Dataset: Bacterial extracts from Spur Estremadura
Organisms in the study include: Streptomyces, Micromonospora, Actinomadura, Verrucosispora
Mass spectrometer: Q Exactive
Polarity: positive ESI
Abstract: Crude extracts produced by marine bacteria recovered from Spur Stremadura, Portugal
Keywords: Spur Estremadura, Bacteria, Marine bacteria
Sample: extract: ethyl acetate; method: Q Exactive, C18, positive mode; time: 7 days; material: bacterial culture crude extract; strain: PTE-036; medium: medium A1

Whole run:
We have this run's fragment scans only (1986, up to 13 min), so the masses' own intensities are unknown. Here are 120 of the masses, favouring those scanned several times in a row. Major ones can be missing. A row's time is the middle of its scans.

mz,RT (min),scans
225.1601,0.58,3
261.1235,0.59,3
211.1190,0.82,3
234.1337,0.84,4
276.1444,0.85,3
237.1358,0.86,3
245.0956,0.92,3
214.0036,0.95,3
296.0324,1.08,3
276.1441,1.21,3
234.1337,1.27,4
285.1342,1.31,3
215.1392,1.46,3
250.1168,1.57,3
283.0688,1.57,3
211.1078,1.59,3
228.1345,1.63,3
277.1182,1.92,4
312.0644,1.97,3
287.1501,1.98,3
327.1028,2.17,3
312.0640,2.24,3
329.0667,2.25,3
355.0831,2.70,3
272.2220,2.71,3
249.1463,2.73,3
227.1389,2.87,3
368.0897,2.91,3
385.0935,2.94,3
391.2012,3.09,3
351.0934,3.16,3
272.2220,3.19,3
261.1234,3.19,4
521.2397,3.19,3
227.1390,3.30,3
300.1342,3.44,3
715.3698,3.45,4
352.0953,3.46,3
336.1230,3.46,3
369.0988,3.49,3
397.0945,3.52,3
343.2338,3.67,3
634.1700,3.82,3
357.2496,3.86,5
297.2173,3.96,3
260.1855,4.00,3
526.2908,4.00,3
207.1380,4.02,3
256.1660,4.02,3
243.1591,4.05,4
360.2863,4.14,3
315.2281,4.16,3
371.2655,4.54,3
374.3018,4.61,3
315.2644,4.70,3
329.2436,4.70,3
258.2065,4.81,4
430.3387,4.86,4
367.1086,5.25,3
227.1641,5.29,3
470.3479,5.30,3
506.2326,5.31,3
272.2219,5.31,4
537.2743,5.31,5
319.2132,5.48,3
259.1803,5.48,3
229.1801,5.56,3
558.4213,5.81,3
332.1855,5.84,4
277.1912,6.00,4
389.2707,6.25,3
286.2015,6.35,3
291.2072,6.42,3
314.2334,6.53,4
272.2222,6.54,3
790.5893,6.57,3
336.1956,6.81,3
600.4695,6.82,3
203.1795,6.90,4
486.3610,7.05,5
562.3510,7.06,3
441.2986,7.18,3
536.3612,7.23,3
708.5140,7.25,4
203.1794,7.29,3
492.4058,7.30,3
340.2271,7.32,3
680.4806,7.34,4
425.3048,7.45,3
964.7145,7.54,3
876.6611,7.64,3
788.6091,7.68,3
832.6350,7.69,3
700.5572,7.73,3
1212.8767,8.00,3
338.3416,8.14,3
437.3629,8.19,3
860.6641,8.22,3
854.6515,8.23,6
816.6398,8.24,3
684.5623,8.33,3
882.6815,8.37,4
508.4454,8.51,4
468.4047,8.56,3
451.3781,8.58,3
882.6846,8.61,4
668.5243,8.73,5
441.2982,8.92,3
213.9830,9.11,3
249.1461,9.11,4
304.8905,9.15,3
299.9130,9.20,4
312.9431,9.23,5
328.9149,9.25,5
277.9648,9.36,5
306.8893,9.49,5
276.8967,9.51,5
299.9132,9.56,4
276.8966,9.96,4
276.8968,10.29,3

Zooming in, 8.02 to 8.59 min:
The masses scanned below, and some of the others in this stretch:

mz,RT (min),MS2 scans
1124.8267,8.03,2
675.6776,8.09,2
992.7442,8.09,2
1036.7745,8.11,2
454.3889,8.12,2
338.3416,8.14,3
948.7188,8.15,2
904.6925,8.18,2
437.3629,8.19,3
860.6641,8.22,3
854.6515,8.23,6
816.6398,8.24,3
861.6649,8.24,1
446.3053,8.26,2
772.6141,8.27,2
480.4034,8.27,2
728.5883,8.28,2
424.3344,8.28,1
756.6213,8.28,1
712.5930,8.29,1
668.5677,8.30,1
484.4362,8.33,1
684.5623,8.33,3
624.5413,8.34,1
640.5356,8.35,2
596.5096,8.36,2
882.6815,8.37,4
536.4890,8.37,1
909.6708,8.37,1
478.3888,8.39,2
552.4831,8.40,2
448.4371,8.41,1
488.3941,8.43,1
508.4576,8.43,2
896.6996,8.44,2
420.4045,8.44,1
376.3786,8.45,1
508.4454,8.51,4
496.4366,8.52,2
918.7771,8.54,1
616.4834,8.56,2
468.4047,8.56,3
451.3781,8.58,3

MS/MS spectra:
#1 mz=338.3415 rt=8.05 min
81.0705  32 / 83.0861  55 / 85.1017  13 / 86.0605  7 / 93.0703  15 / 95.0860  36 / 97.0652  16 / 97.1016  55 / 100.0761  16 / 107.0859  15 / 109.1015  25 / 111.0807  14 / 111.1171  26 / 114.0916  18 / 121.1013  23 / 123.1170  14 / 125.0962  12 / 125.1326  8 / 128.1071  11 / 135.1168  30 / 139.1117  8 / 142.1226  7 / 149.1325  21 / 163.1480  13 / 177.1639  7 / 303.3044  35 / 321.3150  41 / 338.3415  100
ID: The ion is C22H44NO+. Likely class: Fatty Acyls. May be an in-source fragment.
Assigned peaks: 81.0705 = C6H9+; 83.0861 = C6H11+; 85.1017 = C6H13+; 86.0605 = C4H8NO+; 93.0703 = C7H9+; 95.0860 = C7H11+; 97.0652 = C6H9O+; 97.1016 = C7H13+; 100.0761 = C5H10NO+; 107.0859 = C8H11+; 109.1015 = C8H13+; 111.0807 = C7H11O+; 111.1171 = C8H15+; 114.0916 = C6H12NO+; 121.1013 = C9H13+; 123.1170 = C9H15+; 125.0962 = C8H13O+; 125.1326 = C9H17+; 128.1071 = C7H14NO+; 135.1168 = C10H15+; 139.1117 = C9H15O+; 142.1226 = C8H16NO+; 149.1325 = C11H17+; 163.1480 = C12H19+; 177.1639 = C13H21+; 303.3044 = C22H39+ (H2O + NH3 lost); 321.3150 = C22H41O+ (NH3 lost); 338.3415 = precursor

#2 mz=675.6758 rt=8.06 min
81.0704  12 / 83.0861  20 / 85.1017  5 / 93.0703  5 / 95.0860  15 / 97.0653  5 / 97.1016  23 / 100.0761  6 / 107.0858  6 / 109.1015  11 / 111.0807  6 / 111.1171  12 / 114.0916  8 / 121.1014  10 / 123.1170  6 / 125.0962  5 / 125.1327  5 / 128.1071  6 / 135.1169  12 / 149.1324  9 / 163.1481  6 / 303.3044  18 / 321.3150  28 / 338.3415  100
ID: The ion is C44H87N2O2+. Likely class: Fatty Acyls.
Assigned peaks: 81.0704 = C6H9+; 83.0861 = C6H11+; 85.1017 = C6H13+; 93.0703 = C7H9+; 95.0860 = C7H11+; 97.0653 = C6H9O+; 97.1016 = C7H13+; 100.0761 = C5H10NO+; 107.0858 = C8H11+; 109.1015 = C8H13+; 111.0807 = C7H11O+; 111.1171 = C8H15+; 114.0916 = C6H12NO+; 121.1014 = C9H13+; 123.1170 = C9H15+; 125.0962 = C8H13O+; 125.1327 = C9H17+; 128.1071 = C7H14NO+; 135.1169 = C10H15+; 149.1324 = C11H17+; 163.1481 = C12H19+; 303.3044 = C22H39+; 321.3150 = C22H41O+; 338.3415 = C22H44NO+

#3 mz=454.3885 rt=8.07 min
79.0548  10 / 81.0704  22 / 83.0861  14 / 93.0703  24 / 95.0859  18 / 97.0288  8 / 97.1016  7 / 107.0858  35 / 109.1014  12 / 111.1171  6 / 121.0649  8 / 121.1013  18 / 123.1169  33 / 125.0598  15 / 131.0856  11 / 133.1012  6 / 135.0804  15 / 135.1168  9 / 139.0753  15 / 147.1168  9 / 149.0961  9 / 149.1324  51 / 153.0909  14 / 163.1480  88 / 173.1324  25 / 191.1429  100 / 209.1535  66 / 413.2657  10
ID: The ion is C27H52NO4+.
Assigned peaks: 79.0548 = C6H7+; 81.0704 = C6H9+; 83.0861 = C6H11+; 93.0703 = C7H9+; 95.0859 = C7H11+; 97.0288 = C5H5O2+; 97.1016 = C7H13+; 107.0858 = C8H11+; 109.1014 = C8H13+; 111.1171 = C8H15+; 121.0649 = C8H9O+; 121.1013 = C9H13+; 123.1169 = C9H15+; 125.0598 = C7H9O2+; 131.0856 = C10H11+; 133.1012 = C10H13+; 135.0804 = C9H11O+; 135.1168 = C10H15+; 139.0753 = C8H11O2+; 147.1168 = C11H15+; 149.0961 = C10H13O+; 149.1324 = C11H17+; 153.0909 = C9H13O2+; 163.1480 = C12H19+; 173.1324 = C13H17+; 191.1429 = C13H19O+; 209.1535 = C13H21O2+

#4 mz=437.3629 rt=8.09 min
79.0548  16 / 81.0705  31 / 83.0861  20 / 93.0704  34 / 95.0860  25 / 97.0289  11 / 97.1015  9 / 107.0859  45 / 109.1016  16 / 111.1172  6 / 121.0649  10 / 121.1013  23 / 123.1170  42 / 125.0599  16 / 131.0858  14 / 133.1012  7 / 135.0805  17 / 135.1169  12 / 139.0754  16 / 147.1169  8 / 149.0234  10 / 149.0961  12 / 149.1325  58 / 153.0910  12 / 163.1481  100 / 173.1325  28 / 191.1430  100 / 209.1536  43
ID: Tentative composition C27H49O4+.
Assigned peaks: 79.0548 = C6H7+; 81.0705 = C6H9+; 83.0861 = C6H11+; 93.0704 = C7H9+; 95.0860 = C7H11+; 97.0289 = C5H5O2+; 97.1015 = C7H13+; 107.0859 = C8H11+; 109.1016 = C8H13+; 111.1172 = C8H15+; 121.0649 = C8H9O+; 121.1013 = C9H13+; 123.1170 = C9H15+; 125.0599 = C7H9O2+; 131.0858 = C10H11+; 133.1012 = C10H13+; 135.0805 = C9H11O+; 135.1169 = C10H15+; 139.0754 = C8H11O2+; 147.1169 = C11H15+; 149.0961 = C10H13O+; 149.1325 = C11H17+; 153.0910 = C9H13O2+; 163.1481 = C12H19+; 173.1325 = C13H17+; 191.1430 = C13H19O+; 209.1536 = C13H21O2+

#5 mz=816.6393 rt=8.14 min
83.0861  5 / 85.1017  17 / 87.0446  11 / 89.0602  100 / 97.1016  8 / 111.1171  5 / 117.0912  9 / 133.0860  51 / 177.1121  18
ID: C42H90NO13+; most likely C42H86O13 as [M+NH4]+. No structure assigned. Likely class: Organooxygen compounds.
Assigned peaks: 83.0861 = C6H11+; 85.1017 = C6H13+; 87.0446 = C4H7O2+; 89.0602 = C4H9O2+; 97.1016 = C7H13+; 111.1171 = C8H15+; 117.0912 = C6H13O2+; 133.0860 = C6H13O3+; 177.1121 = C8H17O4+

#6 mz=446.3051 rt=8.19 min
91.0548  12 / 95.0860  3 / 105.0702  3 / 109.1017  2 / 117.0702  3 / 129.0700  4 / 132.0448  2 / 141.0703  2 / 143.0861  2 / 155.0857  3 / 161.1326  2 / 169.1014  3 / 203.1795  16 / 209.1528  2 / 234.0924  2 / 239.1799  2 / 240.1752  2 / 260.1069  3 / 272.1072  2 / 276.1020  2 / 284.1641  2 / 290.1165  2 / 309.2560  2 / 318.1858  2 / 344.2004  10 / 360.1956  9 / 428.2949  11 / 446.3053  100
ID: C30H40NO2+; most likely C30H39NO2 as [M+H]+. No structure assigned.
Assigned peaks: 91.0548 = C7H7+; 95.0860 = C7H11+; 105.0702 = C8H9+; 109.1017 = C8H13+; 117.0702 = C9H9+; 129.0700 = C10H9+; 132.0448 = C8H6NO+; 141.0703 = C11H9+; 143.0861 = C11H11+; 155.0857 = C12H11+; 161.1326 = C12H17+; 169.1014 = C13H13+; 203.1795 = C15H23+; 209.1528 = C13H21O2+; 234.0924 = C16H12NO+; 239.1799 = C18H23+; 240.1752 = C17H22N+; 260.1069 = C18H14NO+; 276.1020 = C18H14NO2+; 284.1641 = C18H22NO2+; 318.1858 = C22H24NO+; 344.2004 = C24H26NO+; 360.1956 = C24H26NO2+ (C6H14 lost); 428.2949 = C30H38NO+ (H2O lost); 446.3053 = precursor

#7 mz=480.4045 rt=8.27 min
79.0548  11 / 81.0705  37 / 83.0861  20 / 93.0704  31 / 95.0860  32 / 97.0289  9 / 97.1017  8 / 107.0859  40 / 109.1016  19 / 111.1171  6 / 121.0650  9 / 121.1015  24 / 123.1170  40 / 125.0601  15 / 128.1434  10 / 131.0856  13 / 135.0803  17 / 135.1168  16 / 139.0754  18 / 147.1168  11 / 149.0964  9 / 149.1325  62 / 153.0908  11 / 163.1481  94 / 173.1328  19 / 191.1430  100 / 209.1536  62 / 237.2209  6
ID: The ion is C29H54NO4+. Likely class: Fatty Acyls.
Assigned peaks: 79.0548 = C6H7+; 81.0705 = C6H9+; 83.0861 = C6H11+; 93.0704 = C7H9+; 95.0860 = C7H11+; 97.0289 = C5H5O2+; 97.1017 = C7H13+; 107.0859 = C8H11+; 109.1016 = C8H13+; 111.1171 = C8H15+; 121.0650 = C8H9O+; 121.1015 = C9H13+; 123.1170 = C9H15+; 125.0601 = C7H9O2+; 131.0856 = C10H11+; 135.0803 = C9H11O+; 135.1168 = C10H15+; 139.0754 = C8H11O2+; 147.1168 = C11H15+; 149.0964 = C10H13O+; 149.1325 = C11H17+; 153.0908 = C9H13O2+; 163.1481 = C12H19+; 173.1328 = C13H17+; 191.1430 = C13H19O+; 209.1536 = C13H21O2+; 237.2209 = C16H29O+

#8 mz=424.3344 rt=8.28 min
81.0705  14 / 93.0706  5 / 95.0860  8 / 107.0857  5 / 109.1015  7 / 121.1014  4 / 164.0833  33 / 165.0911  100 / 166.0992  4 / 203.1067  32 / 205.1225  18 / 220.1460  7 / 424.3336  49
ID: Precursor ion composition C29H44O2+; no structure assigned.
Assigned peaks: 81.0705 = C6H9+; 93.0706 = C7H9+; 95.0860 = C7H11+; 107.0857 = C8H11+; 109.1015 = C8H13+; 121.1014 = C9H13+; 164.0833 = C10H12O2+•; 165.0911 = C10H13O2+; 203.1067 = C13H15O2+; 205.1225 = C13H17O2+; 424.3336 = precursor

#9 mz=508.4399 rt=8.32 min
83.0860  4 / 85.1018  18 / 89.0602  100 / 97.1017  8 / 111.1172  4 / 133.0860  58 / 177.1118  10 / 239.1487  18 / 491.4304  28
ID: By mass alone: 133.0860 C6H13O3+, 97.1017 C7H13+, 89.0602 C4H9O2+, 85.1018 C6H13+. Possible markers: 133.0860 (polyethylene glycol unit), 89.0602 (polyethylene glycol unit).

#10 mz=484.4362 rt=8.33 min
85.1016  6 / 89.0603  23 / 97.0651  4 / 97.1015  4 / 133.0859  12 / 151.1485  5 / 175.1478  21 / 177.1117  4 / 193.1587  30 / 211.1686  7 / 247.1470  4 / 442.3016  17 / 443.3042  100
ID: By mass alone: 133.0859 C6H13O3+, 89.0603 C4H9O2+, 85.1016 C6H13+. Possible markers: 89.0603 (polyethylene glycol unit).

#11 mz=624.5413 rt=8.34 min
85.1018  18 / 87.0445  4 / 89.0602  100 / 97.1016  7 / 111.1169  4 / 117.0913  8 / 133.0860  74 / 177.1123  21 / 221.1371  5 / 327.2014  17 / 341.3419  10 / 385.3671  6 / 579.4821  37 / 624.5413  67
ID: C34H74NO8+; most likely C34H70O8 as [M+NH4]+. No structure assigned. Likely class: Organooxygen compounds.
Assigned peaks: 85.1018 = C6H13+; 87.0445 = C4H7O2+; 97.1016 = C7H13+; 111.1169 = C8H15+; 117.0913 = C6H13O2+; 327.2014 = C14H31O8+; 341.3419 = C22H45O2+; 579.4821 = C32H67O8+ (C2H7N lost); 624.5413 = precursor
Structure candidates for C34H70O8 [M+NH4]+, most likely first: CCCCCCCCCCCCCCCCCCCCOCCOCCOCCOCCOCCOCCOCCO (in silico) (16%); CC(C)CCCC(C)CCCC(C)CCCC(C)CCOCCOCCOCCOCCOCCOCCOCCO (6%); not listed (78%)

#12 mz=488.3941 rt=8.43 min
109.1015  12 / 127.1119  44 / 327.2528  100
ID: The ion is C27H54NO6+. Likely class: Glycerolipids.
Assigned peaks: 109.1015 = C8H13+; 127.1119 = C8H15O+; 327.2528 = C19H35O4+

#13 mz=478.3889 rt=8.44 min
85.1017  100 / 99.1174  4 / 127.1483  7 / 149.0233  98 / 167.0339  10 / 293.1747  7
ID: C29H52NO4+; most likely C29H48O4 as [M+NH4]+. No structure assigned. Likely class: Benzene and substituted derivatives.
Assigned peaks: 85.1017 = C6H13+; 99.1174 = C7H15+; 127.1483 = C9H19+; 149.0233 = C8H5O3+; 167.0339 = C8H7O4+; 293.1747 = C17H25O4+

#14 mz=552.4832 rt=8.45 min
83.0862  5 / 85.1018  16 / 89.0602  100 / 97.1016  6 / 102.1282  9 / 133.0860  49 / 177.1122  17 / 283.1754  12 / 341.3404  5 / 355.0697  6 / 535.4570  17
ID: Tentatively CCCCCCCCCCCCCCCCCCOCCOCCOCCOCCOCCOCCO or a related isomer (C30H62O7, [M+NH4]+). Likely class: Organooxygen compounds.
Assigned peaks: 83.0862 = C6H11+; 85.1018 = C6H13+; 97.1016 = C7H13+; 283.1754 = C12H27O7+; 535.4570 = C30H63O7+ (NH3 lost)

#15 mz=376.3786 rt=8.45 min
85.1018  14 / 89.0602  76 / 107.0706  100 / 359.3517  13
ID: C22H50NO3+; most likely C22H46O3 as [M+NH4]+. No structure assigned.
Assigned peaks: 85.1018 = C6H13+; 107.0706 = C4H11O3+; 359.3517 = C22H47O3+ (NH3 lost)
Structure candidates for C22H46O3 [M+NH4]+, most likely first: 2-(2-octadecoxyethoxy)ethanol, CCCCCCCCCCCCCCCCCCOCCOCCO (42%); 2-[2-(16-methylheptadecoxy)ethoxy]ethanol, CC(C)CCCCCCCCCCCCCCCOCCOCCO (16%); not listed (42%)

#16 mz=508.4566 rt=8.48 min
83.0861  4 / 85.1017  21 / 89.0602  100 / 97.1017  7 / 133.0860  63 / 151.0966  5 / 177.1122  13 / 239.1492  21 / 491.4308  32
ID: Tentatively 2-[2-[2-[2-(2-octadecoxyethoxy)ethoxy]ethoxy]ethoxy]ethanol, CCCCCCCCCCCCCCCCCCOCCOCCOCCOCCOCCO or a related isomer (C28H58O6, [M+NH4]+). Likely class: Organooxygen compounds.
Assigned peaks: 83.0861 = C6H11+; 85.1017 = C6H13+; 97.1017 = C7H13+; 151.0966 = C6H15O4+; 239.1492 = C10H23O6+; 491.4308 = C28H59O6+ (NH3 lost)

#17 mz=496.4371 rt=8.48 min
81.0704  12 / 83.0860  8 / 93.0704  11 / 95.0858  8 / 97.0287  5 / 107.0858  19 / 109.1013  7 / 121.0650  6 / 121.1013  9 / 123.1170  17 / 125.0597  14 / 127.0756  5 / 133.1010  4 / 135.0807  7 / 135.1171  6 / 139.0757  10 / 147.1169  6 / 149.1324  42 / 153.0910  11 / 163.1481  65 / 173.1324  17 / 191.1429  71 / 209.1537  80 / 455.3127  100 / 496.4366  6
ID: C30H58NO4+; most likely C30H54O4 as [M+NH4]+. No structure assigned.
Assigned peaks: 81.0704 = C6H9+; 83.0860 = C6H11+; 93.0704 = C7H9+; 95.0858 = C7H11+; 97.0287 = C5H5O2+; 107.0858 = C8H11+; 109.1013 = C8H13+; 121.0650 = C8H9O+; 121.1013 = C9H13+; 123.1170 = C9H15+; 125.0597 = C7H9O2+; 127.0756 = C7H11O2+; 133.1010 = C10H13+; 135.0807 = C9H11O+; 135.1171 = C10H15+; 139.0757 = C8H11O2+; 147.1169 = C11H15+; 149.1324 = C11H17+; 153.0910 = C9H13O2+; 163.1481 = C12H19+; 173.1324 = C13H17+; 191.1429 = C13H19O+; 209.1537 = C13H21O2+; 496.4366 = precursor

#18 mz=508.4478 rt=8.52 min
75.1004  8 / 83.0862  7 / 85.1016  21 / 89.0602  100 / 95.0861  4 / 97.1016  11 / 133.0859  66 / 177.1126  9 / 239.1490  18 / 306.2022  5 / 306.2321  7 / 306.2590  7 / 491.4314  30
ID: By mass alone: 133.0859 C6H13O3+, 97.1016 C7H13+, 89.0602 C4H9O2+, 85.1016 C6H13+, 83.0862 C6H11+. Possible markers: 133.0859 (polyethylene glycol unit), 89.0602 (polyethylene glycol unit).

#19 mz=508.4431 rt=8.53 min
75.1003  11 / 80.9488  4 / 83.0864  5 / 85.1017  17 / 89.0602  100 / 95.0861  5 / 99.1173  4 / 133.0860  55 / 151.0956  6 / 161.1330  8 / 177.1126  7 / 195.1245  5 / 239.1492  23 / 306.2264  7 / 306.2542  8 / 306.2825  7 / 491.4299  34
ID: By mass alone: 161.1330 C12H17+, 133.0860 C6H13O3+, 89.0602 C4H9O2+, 85.1017 C6H13+. Possible markers: 133.0860 (polyethylene glycol unit), 89.0602 (polyethylene glycol unit).

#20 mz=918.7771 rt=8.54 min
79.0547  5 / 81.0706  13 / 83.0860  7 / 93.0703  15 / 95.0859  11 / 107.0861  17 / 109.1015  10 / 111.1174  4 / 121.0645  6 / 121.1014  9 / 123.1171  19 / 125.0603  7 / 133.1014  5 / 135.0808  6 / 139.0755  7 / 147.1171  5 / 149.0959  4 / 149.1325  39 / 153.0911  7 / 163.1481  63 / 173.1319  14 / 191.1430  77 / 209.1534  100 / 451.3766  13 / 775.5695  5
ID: By mass alone: 163.1481 C12H19+, 149.1325 C11H17+, 147.1171 C11H15+, 135.0808 C9H11O+, 125.0603 C7H9O2+, 123.1171 C9H15+, 121.1014 C9H13+, 109.1015 C8H13+, 107.0861 C8H11+, 95.0859 C7H11+, 93.0703 C7H9+, 83.0860 C6H11+, 81.0706 C6H9+, 79.0547 C6H7+.

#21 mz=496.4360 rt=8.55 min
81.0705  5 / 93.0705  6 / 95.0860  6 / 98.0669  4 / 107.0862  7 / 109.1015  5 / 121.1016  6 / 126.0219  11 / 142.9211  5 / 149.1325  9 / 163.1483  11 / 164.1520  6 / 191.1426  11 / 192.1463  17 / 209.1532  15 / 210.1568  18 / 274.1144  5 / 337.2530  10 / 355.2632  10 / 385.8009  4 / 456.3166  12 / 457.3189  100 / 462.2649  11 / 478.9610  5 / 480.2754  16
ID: The ion is C30H58NO4+. A better scan would help confirm this. Much of the strong signal is not assigned to this ion.

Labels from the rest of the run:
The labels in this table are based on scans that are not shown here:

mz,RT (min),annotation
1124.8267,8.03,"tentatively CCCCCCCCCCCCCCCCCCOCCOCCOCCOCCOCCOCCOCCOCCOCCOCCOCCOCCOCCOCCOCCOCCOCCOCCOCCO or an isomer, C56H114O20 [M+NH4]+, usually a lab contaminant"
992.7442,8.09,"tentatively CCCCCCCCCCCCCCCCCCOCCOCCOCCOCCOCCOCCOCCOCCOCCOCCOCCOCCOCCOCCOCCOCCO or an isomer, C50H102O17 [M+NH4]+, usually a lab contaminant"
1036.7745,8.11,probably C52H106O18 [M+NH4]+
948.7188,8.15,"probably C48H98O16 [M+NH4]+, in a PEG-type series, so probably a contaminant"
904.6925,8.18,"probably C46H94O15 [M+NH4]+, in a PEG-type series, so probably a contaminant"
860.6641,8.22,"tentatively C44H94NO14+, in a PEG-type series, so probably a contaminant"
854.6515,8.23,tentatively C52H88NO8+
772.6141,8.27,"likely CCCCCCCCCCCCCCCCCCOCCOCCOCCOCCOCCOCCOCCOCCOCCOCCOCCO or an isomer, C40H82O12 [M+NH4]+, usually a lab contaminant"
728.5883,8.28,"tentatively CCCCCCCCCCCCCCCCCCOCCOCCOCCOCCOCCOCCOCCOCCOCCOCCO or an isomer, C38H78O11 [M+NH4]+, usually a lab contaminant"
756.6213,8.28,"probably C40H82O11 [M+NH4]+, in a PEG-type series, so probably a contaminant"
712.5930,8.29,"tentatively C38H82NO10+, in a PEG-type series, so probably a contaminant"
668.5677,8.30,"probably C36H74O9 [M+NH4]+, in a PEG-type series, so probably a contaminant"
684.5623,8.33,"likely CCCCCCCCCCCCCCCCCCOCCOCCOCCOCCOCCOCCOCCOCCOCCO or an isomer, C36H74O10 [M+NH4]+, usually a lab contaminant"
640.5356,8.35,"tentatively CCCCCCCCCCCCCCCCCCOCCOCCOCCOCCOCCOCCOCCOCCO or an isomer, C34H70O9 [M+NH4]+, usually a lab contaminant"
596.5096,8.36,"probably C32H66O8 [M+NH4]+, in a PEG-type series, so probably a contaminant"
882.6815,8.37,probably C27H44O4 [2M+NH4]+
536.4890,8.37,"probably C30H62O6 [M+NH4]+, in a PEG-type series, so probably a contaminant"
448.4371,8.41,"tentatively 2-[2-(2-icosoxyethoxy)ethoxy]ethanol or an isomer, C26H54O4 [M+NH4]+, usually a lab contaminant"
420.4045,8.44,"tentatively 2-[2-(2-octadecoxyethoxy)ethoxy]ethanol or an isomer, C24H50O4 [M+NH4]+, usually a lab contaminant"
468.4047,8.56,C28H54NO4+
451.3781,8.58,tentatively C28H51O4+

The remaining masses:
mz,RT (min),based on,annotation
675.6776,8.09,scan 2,C44H87N2O2+
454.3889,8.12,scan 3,C27H52NO4+
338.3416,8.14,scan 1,C22H44NO+
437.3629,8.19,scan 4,tentatively C27H49O4+
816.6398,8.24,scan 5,"probably C42H86O13 [M+NH4]+, in a PEG-type series, so probably a contaminant"
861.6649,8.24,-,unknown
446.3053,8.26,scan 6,probably C30H39NO2 [M+H]+
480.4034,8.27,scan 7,C29H54NO4+
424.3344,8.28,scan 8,C29H44O2+
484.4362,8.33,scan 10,unknown
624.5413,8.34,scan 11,"probably C34H70O8 [M+NH4]+, in a PEG-type series, so probably a contaminant"
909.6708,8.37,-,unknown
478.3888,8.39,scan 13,probably C29H48O4 [M+NH4]+
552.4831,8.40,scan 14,"tentatively CCCCCCCCCCCCCCCCCCOCCOCCOCCOCCOCCOCCO or an isomer, C30H62O7 [M+NH4]+, usually a lab contaminant"
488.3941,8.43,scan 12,C27H54NO6+
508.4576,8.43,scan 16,"tentatively 2-[2-[2-[2-(2-octadecoxyethoxy)ethoxy]ethoxy]ethoxy]ethanol or an isomer, C28H58O6 [M+NH4]+, usually a lab contaminant"
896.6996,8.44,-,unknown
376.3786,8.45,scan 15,probably C22H46O3 [M+NH4]+
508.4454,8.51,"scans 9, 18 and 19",unknown
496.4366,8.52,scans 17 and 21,probably C30H54O4 [M+NH4]+
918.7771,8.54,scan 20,unknown
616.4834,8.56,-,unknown